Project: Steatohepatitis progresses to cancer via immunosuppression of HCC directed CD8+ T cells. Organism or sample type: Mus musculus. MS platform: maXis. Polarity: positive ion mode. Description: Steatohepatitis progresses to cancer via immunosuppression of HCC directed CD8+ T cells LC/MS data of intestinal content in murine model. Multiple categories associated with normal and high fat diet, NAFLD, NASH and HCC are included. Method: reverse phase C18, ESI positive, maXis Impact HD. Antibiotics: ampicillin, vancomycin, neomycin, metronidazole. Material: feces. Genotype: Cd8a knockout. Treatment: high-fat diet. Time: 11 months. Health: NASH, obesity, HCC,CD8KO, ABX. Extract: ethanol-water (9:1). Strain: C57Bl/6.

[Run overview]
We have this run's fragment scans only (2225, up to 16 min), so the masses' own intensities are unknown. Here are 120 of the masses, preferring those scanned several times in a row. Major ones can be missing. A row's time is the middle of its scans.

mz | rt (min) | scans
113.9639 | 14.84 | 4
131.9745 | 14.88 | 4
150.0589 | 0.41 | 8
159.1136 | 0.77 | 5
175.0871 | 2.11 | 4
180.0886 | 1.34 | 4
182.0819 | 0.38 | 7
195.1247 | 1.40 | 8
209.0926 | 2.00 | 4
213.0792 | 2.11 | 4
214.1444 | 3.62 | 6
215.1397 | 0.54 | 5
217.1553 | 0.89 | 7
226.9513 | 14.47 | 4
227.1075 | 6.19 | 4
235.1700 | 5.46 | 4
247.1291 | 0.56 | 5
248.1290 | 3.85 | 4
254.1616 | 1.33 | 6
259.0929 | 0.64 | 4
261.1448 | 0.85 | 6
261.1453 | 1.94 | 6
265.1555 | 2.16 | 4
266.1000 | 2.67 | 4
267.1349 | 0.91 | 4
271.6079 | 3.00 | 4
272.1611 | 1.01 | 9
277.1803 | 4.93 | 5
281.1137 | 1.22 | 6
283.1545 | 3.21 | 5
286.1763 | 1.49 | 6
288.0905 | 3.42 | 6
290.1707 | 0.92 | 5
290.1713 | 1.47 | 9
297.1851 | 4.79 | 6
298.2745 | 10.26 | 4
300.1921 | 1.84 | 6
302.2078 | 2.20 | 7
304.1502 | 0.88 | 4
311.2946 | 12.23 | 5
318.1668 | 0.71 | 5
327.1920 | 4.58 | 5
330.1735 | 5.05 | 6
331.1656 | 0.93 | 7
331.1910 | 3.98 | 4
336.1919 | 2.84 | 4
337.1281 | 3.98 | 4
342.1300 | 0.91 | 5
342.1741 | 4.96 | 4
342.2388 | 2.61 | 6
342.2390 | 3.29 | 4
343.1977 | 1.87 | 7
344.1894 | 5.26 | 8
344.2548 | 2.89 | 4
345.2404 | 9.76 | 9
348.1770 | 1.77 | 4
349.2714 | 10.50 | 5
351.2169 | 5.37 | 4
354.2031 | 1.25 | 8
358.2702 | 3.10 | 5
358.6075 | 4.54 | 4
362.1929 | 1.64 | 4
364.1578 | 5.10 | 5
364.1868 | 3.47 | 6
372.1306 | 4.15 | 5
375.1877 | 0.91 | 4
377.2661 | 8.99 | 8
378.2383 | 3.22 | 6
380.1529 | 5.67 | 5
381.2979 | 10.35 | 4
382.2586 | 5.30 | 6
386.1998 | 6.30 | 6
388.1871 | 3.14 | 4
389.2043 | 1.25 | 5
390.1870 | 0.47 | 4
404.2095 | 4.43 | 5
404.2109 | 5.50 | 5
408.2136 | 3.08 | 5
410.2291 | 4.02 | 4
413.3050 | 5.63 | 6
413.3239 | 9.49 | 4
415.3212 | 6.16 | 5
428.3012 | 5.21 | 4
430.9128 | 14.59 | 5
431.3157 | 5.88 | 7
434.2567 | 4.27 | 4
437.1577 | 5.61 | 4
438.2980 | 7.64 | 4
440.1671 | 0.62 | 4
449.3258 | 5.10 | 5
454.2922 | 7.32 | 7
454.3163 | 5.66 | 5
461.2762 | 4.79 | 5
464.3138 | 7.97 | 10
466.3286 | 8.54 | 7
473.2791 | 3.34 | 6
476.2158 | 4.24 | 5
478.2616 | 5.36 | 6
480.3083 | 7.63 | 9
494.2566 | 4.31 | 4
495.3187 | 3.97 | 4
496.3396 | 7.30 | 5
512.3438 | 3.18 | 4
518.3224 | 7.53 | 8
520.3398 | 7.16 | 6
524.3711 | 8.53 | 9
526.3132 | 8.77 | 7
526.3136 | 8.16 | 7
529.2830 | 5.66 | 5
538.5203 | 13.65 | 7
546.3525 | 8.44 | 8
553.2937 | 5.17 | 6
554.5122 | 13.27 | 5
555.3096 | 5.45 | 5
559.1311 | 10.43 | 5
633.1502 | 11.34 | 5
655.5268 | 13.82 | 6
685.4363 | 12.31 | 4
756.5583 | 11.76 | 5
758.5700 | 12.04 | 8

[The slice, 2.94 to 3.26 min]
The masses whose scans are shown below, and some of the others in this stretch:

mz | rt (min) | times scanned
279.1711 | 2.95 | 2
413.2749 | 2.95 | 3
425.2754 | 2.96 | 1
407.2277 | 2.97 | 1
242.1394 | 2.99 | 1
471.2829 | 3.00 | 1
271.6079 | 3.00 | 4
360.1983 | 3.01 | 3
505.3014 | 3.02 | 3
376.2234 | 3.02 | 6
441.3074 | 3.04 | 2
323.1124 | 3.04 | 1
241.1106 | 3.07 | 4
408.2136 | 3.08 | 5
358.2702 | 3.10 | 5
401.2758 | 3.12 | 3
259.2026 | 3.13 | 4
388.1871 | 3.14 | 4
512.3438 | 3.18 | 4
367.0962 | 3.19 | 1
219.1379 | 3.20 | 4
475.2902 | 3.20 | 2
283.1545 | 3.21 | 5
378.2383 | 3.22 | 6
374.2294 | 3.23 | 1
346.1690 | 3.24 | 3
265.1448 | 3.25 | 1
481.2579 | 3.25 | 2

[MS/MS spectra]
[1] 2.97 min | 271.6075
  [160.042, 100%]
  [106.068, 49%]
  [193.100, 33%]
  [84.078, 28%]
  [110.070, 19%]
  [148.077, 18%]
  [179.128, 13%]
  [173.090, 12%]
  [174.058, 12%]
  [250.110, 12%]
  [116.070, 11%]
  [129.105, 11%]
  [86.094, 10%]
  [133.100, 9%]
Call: Unknown.

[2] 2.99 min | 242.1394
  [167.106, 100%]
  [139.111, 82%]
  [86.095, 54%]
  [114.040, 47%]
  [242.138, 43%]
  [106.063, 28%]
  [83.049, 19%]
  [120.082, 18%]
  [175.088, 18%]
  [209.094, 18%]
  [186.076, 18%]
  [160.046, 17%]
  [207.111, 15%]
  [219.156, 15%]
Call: Best ion formula, uncertain: C12H20NO4+.

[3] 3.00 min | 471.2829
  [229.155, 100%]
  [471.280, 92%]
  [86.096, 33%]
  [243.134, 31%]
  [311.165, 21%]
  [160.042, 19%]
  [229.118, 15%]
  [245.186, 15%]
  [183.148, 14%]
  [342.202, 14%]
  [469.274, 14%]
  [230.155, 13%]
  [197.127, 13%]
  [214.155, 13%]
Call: Composition C22H39N4O7+; not identified further.
Peaks: 86.096: C5H12N+ | 183.148: C10H19N2O+ | 197.127: C10H17N2O2+ | 214.155: C10H20N3O2+ | 229.118: C10H17N2O4+ | 229.155: C11H21N2O3+ | 230.155: C15H20NO+ | 243.134: C11H19N2O4+ | 245.186: C12H25N2O3+ | 311.165: C20H23O3+ | 342.202: C16H28N3O5+ | 471.280: precursor

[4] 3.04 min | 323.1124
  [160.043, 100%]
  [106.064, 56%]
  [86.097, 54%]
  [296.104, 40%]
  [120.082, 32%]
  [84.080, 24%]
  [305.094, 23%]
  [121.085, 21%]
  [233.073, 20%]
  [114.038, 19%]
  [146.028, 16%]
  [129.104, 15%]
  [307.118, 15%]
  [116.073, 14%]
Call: Small ions: 129.104 C6H13N2O+, 121.085 C5H13O3+, 86.097 C5H12N+, 84.080 C5H10N+. Possible markers: 86.097 (leucine or isoleucine immonium), 84.080 (lysine or pipecolate immonium).

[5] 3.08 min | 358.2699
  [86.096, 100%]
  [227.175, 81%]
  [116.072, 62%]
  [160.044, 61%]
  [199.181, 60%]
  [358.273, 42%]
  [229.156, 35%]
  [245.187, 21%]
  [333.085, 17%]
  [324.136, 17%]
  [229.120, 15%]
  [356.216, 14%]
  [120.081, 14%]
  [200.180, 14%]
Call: Composition C18H36N3O4+; not identified further. This scan alone may not settle the call.
Candidates for C18H35N3O4 [M+H]+, with the chance of each: Leu-leu-leu, CC(C)CC(N)C(=O)NC(CC(C)C)C(=O)NC(CC(C)C)C(=O)O 0.12 | Ile-Ile-Ile, CCC(C)C(N)C(=O)NC(C(=O)NC(C(=O)O)C(C)CC)C(C)CC 0.09 | Leu-Ile-Ile, CCC(C)C(NC(=O)C(NC(=O)C(N)CC(C)C)C(C)CC)C(=O)O 0.05 | Leu-Ile-Leu, CCC(C)C(NC(=O)C(N)CC(C)C)C(=O)NC(CC(C)C)C(=O)O 0.04 | Ile-Ile-Leu, CCC(C)C(N)C(=O)NC(C(=O)NC(CC(C)C)C(=O)O)C(C)CC 0.04 | not listed 0.66
Peaks: 86.096: C5H12N+ | 116.072: C5H10NO2+ | 120.081: C8H10N+ | 199.181: C11H23N2O+ | 227.175: C12H23N2O2+ | 229.120: C10H17N2O4+ | 229.156: C11H21N2O3+ | 245.187: C12H25N2O3+ | 358.273: precursor

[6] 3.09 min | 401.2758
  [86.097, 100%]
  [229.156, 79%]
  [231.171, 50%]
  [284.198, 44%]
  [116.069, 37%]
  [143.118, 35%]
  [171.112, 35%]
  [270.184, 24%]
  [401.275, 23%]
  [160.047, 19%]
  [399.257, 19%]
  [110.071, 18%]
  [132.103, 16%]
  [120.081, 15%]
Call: Ion C19H37N4O5+, likely [M+H]+ of C19H36N4O5; structure open.
Peaks: 86.097: C5H12N+ | 110.071: C5H8N3+ | 120.081: C8H10N+ | 132.103: C6H14NO2+ | 143.118: C7H15N2O+ | 171.112: C8H15N2O2+ | 231.171: C11H23N2O3+ | 270.184: C18H24NO+ | 284.198: C14H26N3O3+ | 401.275: precursor

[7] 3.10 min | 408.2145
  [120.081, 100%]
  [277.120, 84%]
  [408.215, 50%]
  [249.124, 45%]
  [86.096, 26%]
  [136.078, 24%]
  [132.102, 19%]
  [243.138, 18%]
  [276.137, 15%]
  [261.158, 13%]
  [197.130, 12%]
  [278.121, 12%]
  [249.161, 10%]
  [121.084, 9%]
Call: Ion C20H30N3O6+, likely [M+H]+ of C20H29N3O6; structure open. Class: Polypeptides.
Peaks: 86.096: C5H12N+ | 120.081: C8H10N+ | 132.102: C6H14NO2+ | 197.130: C10H17N2O2+ | 243.138: C16H19O2+ | 249.124: C13H17N2O3+ | 261.158: C15H21N2O2+ | 408.215: precursor

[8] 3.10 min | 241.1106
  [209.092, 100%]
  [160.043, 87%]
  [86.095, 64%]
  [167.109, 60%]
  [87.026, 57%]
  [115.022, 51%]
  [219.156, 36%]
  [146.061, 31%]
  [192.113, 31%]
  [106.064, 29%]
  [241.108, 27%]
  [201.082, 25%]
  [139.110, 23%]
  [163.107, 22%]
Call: Losses from the precursor: C2H2O3 to 167.109. Small ions: 86.095 C5H12N+. Possible markers: 86.095 (leucine or isoleucine immonium).

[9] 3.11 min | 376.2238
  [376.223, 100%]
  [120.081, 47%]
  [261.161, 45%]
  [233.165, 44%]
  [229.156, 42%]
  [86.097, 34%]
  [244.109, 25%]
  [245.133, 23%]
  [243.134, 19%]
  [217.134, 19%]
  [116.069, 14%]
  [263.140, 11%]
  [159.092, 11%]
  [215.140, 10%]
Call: Ion C20H30N3O4+, likely [M+H]+ of C20H29N3O4; structure open.
Candidates for C20H29N3O4 [M+H]+, with the chance of each: Ile-Phe-Pro, CCC(C)C(N)C(=O)NC(Cc1ccccc1)C(=O)N1CCCC1C(=O)O 0.14 | Leu-Phe-Pro, CC(C)CC(N)C(=O)NC(Cc1ccccc1)C(=O)N1CCCC1C(=O)O 0.14 | Phe-Leu-Pro, CC(C)CC(NC(=O)C(N)Cc1ccccc1)C(=O)N1CCCC1C(=O)O 0.10 | Phe-Ile-Pro, CCC(C)C(NC(=O)C(N)Cc1ccccc1)C(=O)N1CCCC1C(=O)O 0.09 | Phe-Pro-Ile, CCC(C)C(NC(=O)C1CCCN1C(=O)C(N)Cc1ccccc1)C(=O)O 0.07 | not listed 0.46
Peaks: 86.097: C5H12N+ | 116.069: C5H10NO2+ | 120.081: C8H10N+ | 159.092: C10H11N2+ | 215.140: C10H19N2O3+ | 217.134: C13H17N2O+ | 229.156: C11H21N2O3+ | 233.165: C14H21N2O+ | 243.134: C11H19N2O4+ | 244.109: C13H14N3O2+ | 245.133: C19H17+ | 261.161: C15H21N2O2+ | 376.223: precursor

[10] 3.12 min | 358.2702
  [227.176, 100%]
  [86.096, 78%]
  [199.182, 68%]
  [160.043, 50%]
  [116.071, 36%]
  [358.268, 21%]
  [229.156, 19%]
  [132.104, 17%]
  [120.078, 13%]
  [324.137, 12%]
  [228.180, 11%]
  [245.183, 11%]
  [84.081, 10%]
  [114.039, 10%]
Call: [M+H]+ of C18H35N3O4; a weak lead is Leu-Leu-Ile, CCC(C)C(NC(=O)C(CC(C)C)NC(=O)C(N)CC(C)C)C(=O)O or something close to it.
Peaks: 84.081: C5H10N+ | 86.096: C5H12N+ | 116.071: C5H10NO2+ | 199.182: C11H23N2O+ | 227.176: C12H23N2O2+ | 229.156: C11H21N2O3+ | 245.183: C12H25N2O3+ | 358.268: precursor

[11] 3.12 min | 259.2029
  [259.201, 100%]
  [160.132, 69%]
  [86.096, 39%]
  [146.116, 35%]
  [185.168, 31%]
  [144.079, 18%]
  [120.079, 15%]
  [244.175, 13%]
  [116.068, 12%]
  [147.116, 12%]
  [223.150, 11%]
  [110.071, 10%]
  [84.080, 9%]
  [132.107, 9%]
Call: Ion C13H27N2O3+, likely [M+H]+ of C13H26N2O3; structure open. This scan alone may not settle the call.
Peaks: 84.080: C5H10N+ | 86.096: C5H12N+ | 120.079: C8H10N+ | 146.116: C7H16NO2+ | 147.116: C11H15+ | 160.132: C8H18NO2+ | 259.201: precursor

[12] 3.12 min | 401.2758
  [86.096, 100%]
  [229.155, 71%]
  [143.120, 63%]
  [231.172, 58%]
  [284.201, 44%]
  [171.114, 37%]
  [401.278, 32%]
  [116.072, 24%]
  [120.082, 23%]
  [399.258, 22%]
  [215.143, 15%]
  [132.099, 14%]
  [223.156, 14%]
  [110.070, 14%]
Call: Ion C19H37N4O5+, likely [M+H]+ of C19H36N4O5; structure open.
Peaks: 86.096: C5H12N+ | 110.070: C5H8N3+ | 116.072: C5H10NO2+ | 120.082: C8H10N+ | 171.114: C8H15N2O2+ | 215.143: C15H19O+ | 229.155: C11H21N2O3+ | 401.278: precursor

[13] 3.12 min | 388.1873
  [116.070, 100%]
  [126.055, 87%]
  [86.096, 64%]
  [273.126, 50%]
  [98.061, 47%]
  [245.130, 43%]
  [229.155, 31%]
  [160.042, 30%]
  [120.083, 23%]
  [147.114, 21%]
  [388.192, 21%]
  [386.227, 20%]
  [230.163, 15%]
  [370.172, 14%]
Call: Ion C20H26N3O5+, likely [M+H]+ of C20H25N3O5; structure open. Class: Carboxylic acids and derivatives. This scan alone may not settle the call.
Candidates for C20H25N3O5 [M+H]+, with the chance of each: O=CN1CCCC1C(=O)NC(Cc1ccccc1)C(=O)N1CCCC1C(=O)O (in silico) 0.18 | not listed 0.82
Peaks: 86.096: C5H12N+ | 98.061: C5H8NO+ | 116.070: C5H10NO2+ | 126.055: C6H8NO2+ | 147.114: C6H15N2O2+ | 229.155: C11H21N2O3+ | 370.172: C20H24N3O4+

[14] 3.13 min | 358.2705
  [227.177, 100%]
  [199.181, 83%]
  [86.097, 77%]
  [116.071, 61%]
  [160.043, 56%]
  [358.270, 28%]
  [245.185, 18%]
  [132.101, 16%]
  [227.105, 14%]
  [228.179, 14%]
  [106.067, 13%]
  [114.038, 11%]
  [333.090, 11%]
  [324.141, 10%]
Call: [M+H]+ of C18H35N3O4; a weak lead is Leu-Leu-Ile, CCC(C)C(NC(=O)C(CC(C)C)NC(=O)C(N)CC(C)C)C(=O)O or something close to it.
Peaks: 86.097: C5H12N+ | 106.067: C7H8N+ | 116.071: C5H10NO2+ | 132.101: C6H14NO2+ | 199.181: C11H23N2O+ | 227.177: C12H23N2O2+ | 245.185: C12H25N2O3+ | 358.270: precursor

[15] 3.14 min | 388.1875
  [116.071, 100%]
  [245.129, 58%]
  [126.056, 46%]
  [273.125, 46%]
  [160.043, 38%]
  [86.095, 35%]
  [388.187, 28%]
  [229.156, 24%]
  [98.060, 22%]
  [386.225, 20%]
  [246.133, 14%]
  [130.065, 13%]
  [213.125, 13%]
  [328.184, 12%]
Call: Ion C20H26N3O5+, likely [M+H]+ of C20H25N3O5; structure open. Class: Carboxylic acids and derivatives. This scan alone may not settle the call.
Candidates for C20H25N3O5 [M+H]+, with the chance of each: O=CN1CCCC1C(=O)NC(Cc1ccccc1)C(=O)N1CCCC1C(=O)O (in silico) 0.18 | not listed 0.82
Peaks: 86.095: C5H12N+ | 98.060: C5H8NO+ | 116.071: C5H10NO2+ | 126.056: C6H8NO2+ | 130.065: C9H8N+ | 213.125: C10H17N2O3+ | 245.129: C14H17N2O2+ | 273.125: C15H17N2O3+ | 388.187: precursor

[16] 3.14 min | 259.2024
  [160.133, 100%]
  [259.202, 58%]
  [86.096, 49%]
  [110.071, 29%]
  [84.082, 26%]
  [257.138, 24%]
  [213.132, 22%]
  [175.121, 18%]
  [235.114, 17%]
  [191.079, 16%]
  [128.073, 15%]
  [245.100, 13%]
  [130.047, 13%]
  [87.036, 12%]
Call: Composition C13H27N2O3+; not identified further. This scan alone may not settle the call.

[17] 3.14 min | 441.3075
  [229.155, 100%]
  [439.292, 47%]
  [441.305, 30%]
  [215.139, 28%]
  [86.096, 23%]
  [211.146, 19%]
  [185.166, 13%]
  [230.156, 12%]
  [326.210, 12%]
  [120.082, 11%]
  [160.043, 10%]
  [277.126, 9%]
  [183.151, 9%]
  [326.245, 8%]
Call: Ion C22H41N4O5+, likely [M+H]+ of C22H40N4O5; structure open.
Peaks: 86.096: C5H12N+ | 120.082: C8H10N+ | 183.151: C10H19N2O+ | 185.166: C10H21N2O+ | 211.146: C11H19N2O2+ | 215.139: C10H19N2O3+ | 229.155: C11H21N2O3+ | 326.245: C17H32N3O3+ | 441.305: precursor

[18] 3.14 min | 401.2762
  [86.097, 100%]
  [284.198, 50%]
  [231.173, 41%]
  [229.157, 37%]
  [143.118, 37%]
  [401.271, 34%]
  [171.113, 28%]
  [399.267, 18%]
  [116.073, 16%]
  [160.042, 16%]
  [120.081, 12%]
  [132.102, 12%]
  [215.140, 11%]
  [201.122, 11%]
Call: Ion C19H37N4O5+, likely [M+H]+ of C19H36N4O5; structure open.
Peaks: 86.097: C5H12N+ | 120.081: C8H10N+ | 132.102: C6H14NO2+ | 143.118: C7H15N2O+ | 171.113: C8H15N2O2+ | 201.122: C9H17N2O3+ | 215.140: C10H19N2O3+ | 229.157: C16H21O+ | 231.173: C16H23O+ | 284.198: C14H26N3O3+

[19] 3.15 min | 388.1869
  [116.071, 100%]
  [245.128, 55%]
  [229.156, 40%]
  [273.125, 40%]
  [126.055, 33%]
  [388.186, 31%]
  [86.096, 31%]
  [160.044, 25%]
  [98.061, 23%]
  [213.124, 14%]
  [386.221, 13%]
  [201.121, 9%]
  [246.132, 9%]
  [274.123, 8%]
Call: Ion C20H26N3O5+, likely [M+H]+ of C20H25N3O5; structure open. Class: Carboxylic acids and derivatives. This scan alone may not settle the call.
Candidates for C20H25N3O5 [M+H]+, with the chance of each: O=CN1CCCC1C(=O)NC(Cc1ccccc1)C(=O)N1CCCC1C(=O)O (in silico) 0.18 | not listed 0.82
Peaks: 86.096: C5H12N+ | 98.061: C5H8NO+ | 116.071: C5H10NO2+ | 126.055: C6H8NO2+ | 201.121: C9H17N2O3+ | 213.124: C10H17N2O3+ | 229.156: C11H21N2O3+ | 245.128: C14H17N2O2+ | 274.123: C19H16NO+ | 388.186: precursor

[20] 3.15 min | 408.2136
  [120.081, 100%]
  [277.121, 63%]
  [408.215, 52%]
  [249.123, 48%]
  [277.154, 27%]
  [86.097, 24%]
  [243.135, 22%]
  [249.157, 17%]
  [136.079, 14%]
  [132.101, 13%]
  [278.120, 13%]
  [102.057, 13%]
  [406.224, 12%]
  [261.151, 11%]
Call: [M+H]+ of C20H29N3O6; a weak lead is Phe-Leu-Glu, CC(C)CC(NC(=O)C(N)Cc1ccccc1)C(=O)NC(CCC(=O)O)C(=O)O or something close to it.
Peaks: 86.097: C5H12N+ | 120.081: C8H10N+ | 132.101: C6H14NO2+ | 243.135: C11H19N2O4+ | 249.123: C13H17N2O3+ | 277.121: C19H17O2+ | 277.154: C15H21N2O3+ | 278.120: C18H16NO2+ | 408.215: precursor

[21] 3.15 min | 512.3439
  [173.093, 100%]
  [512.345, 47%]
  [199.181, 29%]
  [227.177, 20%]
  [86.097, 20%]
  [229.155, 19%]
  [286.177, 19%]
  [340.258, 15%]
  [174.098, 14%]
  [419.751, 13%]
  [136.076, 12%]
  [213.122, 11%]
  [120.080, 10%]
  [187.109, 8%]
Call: Ion C25H46N5O6+, likely [M+H]+ of C25H45N5O6; structure open. Class: Polypeptides. This scan alone may not settle the call.
Peaks: 86.097: C5H12N+ | 120.080: C8H10N+ | 136.076: C8H10NO+ | 173.093: C7H13N2O3+ | 187.109: C8H15N2O3+ | 199.181: C11H23N2O+ | 213.122: C10H17N2O3+ | 227.177: C12H23N2O2+ | 229.155: C11H21N2O3+ | 286.177: C13H24N3O4+ | 512.345: precursor

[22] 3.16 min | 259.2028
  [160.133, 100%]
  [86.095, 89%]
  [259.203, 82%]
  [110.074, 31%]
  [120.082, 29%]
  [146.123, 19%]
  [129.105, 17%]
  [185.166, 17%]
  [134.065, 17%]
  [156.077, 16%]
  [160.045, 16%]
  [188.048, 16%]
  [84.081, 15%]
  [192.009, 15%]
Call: Ion C13H27N2O3+, likely [M+H]+ of C13H26N2O3; structure open. This scan alone may not settle the call.
Peaks: 84.081: C5H10N+ | 86.095: C5H12N+ | 120.082: C8H10N+ | 160.133: C8H18NO2+ | 185.166: C10H21N2O+ | 259.203: precursor

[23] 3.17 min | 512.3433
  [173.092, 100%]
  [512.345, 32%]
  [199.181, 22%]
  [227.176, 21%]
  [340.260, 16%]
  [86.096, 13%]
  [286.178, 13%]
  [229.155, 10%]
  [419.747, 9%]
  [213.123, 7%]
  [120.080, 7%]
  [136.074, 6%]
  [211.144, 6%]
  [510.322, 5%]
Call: Ion C25H46N5O6+, likely [M+H]+ of C25H45N5O6; structure open. Class: Polypeptides.
Peaks: 86.096: C5H12N+ | 120.080: C8H10N+ | 173.092: C7H13N2O3+ | 199.181: C11H23N2O+ | 211.144: C11H19N2O2+ | 213.123: C10H17N2O3+ | 227.176: C12H23N2O2+ | 229.155: C11H21N2O3+ | 286.178: C13H24N3O4+ | 512.345: precursor

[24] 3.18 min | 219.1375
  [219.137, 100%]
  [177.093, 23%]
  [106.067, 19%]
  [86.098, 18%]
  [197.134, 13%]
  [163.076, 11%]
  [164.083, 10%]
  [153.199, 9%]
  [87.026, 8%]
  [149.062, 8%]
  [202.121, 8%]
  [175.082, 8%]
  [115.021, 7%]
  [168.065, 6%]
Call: Losses from the precursor: C4H8 to 163.076. Small ions: 86.098 C5H12N+. Possible markers: 86.098 (leucine or isoleucine immonium).

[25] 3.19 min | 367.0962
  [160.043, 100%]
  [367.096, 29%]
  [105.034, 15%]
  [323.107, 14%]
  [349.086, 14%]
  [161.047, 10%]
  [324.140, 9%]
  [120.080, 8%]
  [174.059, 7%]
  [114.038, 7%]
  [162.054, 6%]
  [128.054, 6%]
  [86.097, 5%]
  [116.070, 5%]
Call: Ion C16H19N2O6S+, likely [M+H]+ of C16H18N2O6S; structure open.
Candidates for C16H18N2O6S [M+H]+, with the chance of each: CC1(C)SC(C(NC(=O)C(=O)c2ccccc2)C(=O)O)NC1C(=O)O (in silico) 0.15 | CC1(C)SC(C(=O)C(NC(=O)c2ccccc2)C(=O)O)NC1C(=O)O (in silico) 0.06 | not listed 0.79
Peaks: 86.097: C5H12N+ | 105.034: C7H5O+ | 114.038: C5H8NS+ | 116.070: C5H10NO2+ | 120.080: C8H10N+ | 128.054: C6H10NS+ | 160.043: C6H10NO2S+ | 162.054: C9H8NO2+ | 174.059: C7H12NO2S+ | 323.107: C15H19N2O4S+ | 349.086: C16H17N2O5S+ | 367.096: precursor

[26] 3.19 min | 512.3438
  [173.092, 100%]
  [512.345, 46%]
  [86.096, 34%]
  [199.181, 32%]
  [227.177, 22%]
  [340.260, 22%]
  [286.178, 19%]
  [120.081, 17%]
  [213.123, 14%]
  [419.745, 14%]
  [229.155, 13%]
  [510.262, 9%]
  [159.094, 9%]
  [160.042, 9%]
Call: Ion C25H46N5O6+, likely [M+H]+ of C25H45N5O6; structure open. Class: Polypeptides.
Peaks: 86.096: C5H12N+ | 120.081: C8H10N+ | 173.092: C7H13N2O3+ | 199.181: C11H23N2O+ | 213.123: C10H17N2O3+ | 227.177: C12H23N2O2+ | 229.155: C11H21N2O3+ | 286.178: C13H24N3O4+ | 512.345: precursor

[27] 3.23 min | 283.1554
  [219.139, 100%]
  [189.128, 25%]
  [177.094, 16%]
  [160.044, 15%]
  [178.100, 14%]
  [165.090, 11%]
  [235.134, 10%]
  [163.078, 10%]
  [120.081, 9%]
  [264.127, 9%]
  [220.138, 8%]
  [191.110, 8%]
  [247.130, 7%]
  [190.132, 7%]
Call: Ion C15H23O5+, likely [M+H]+ of C15H22O5; structure open.
Peaks: 165.090: C10H13O2+ | 189.128: C13H17O+ | 219.139: C14H19O2+ | 235.134: C14H19O3+

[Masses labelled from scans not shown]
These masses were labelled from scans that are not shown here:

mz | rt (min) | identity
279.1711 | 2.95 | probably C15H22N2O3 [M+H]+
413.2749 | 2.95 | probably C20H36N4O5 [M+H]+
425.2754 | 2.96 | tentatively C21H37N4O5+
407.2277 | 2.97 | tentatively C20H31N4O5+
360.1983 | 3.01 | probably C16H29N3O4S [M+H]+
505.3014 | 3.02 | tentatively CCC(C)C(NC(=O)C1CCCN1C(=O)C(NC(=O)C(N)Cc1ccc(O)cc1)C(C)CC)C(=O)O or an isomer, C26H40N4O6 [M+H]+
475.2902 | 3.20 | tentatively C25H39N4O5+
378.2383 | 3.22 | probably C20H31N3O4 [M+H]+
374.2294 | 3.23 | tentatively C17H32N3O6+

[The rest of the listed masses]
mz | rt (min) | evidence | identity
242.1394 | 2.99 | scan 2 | tentatively C12H20NO4+
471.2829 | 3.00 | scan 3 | C22H39N4O7+
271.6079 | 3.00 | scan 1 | not assigned
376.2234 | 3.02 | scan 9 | probably C20H29N3O4 [M+H]+
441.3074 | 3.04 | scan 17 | probably C22H40N4O5 [M+H]+
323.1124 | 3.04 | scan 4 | not assigned
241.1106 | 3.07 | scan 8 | not assigned
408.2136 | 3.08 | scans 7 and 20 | tentatively Phe-Leu-Glu or an isomer, C20H29N3O6 [M+H]+
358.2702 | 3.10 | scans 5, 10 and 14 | tentatively Leu-Leu-Ile or an isomer, C18H35N3O4 [M+H]+
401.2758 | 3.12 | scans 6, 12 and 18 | probably C19H36N4O5 [M+H]+
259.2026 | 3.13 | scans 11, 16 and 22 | probably C13H26N2O3 [M+H]+
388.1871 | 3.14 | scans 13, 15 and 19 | probably C20H25N3O5 [M+H]+
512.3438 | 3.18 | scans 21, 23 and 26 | probably C25H45N5O6 [M+H]+
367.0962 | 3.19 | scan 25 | probably C16H18N2O6S [M+H]+
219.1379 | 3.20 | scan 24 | not assigned
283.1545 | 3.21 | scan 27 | probably C15H22O5 [M+H]+
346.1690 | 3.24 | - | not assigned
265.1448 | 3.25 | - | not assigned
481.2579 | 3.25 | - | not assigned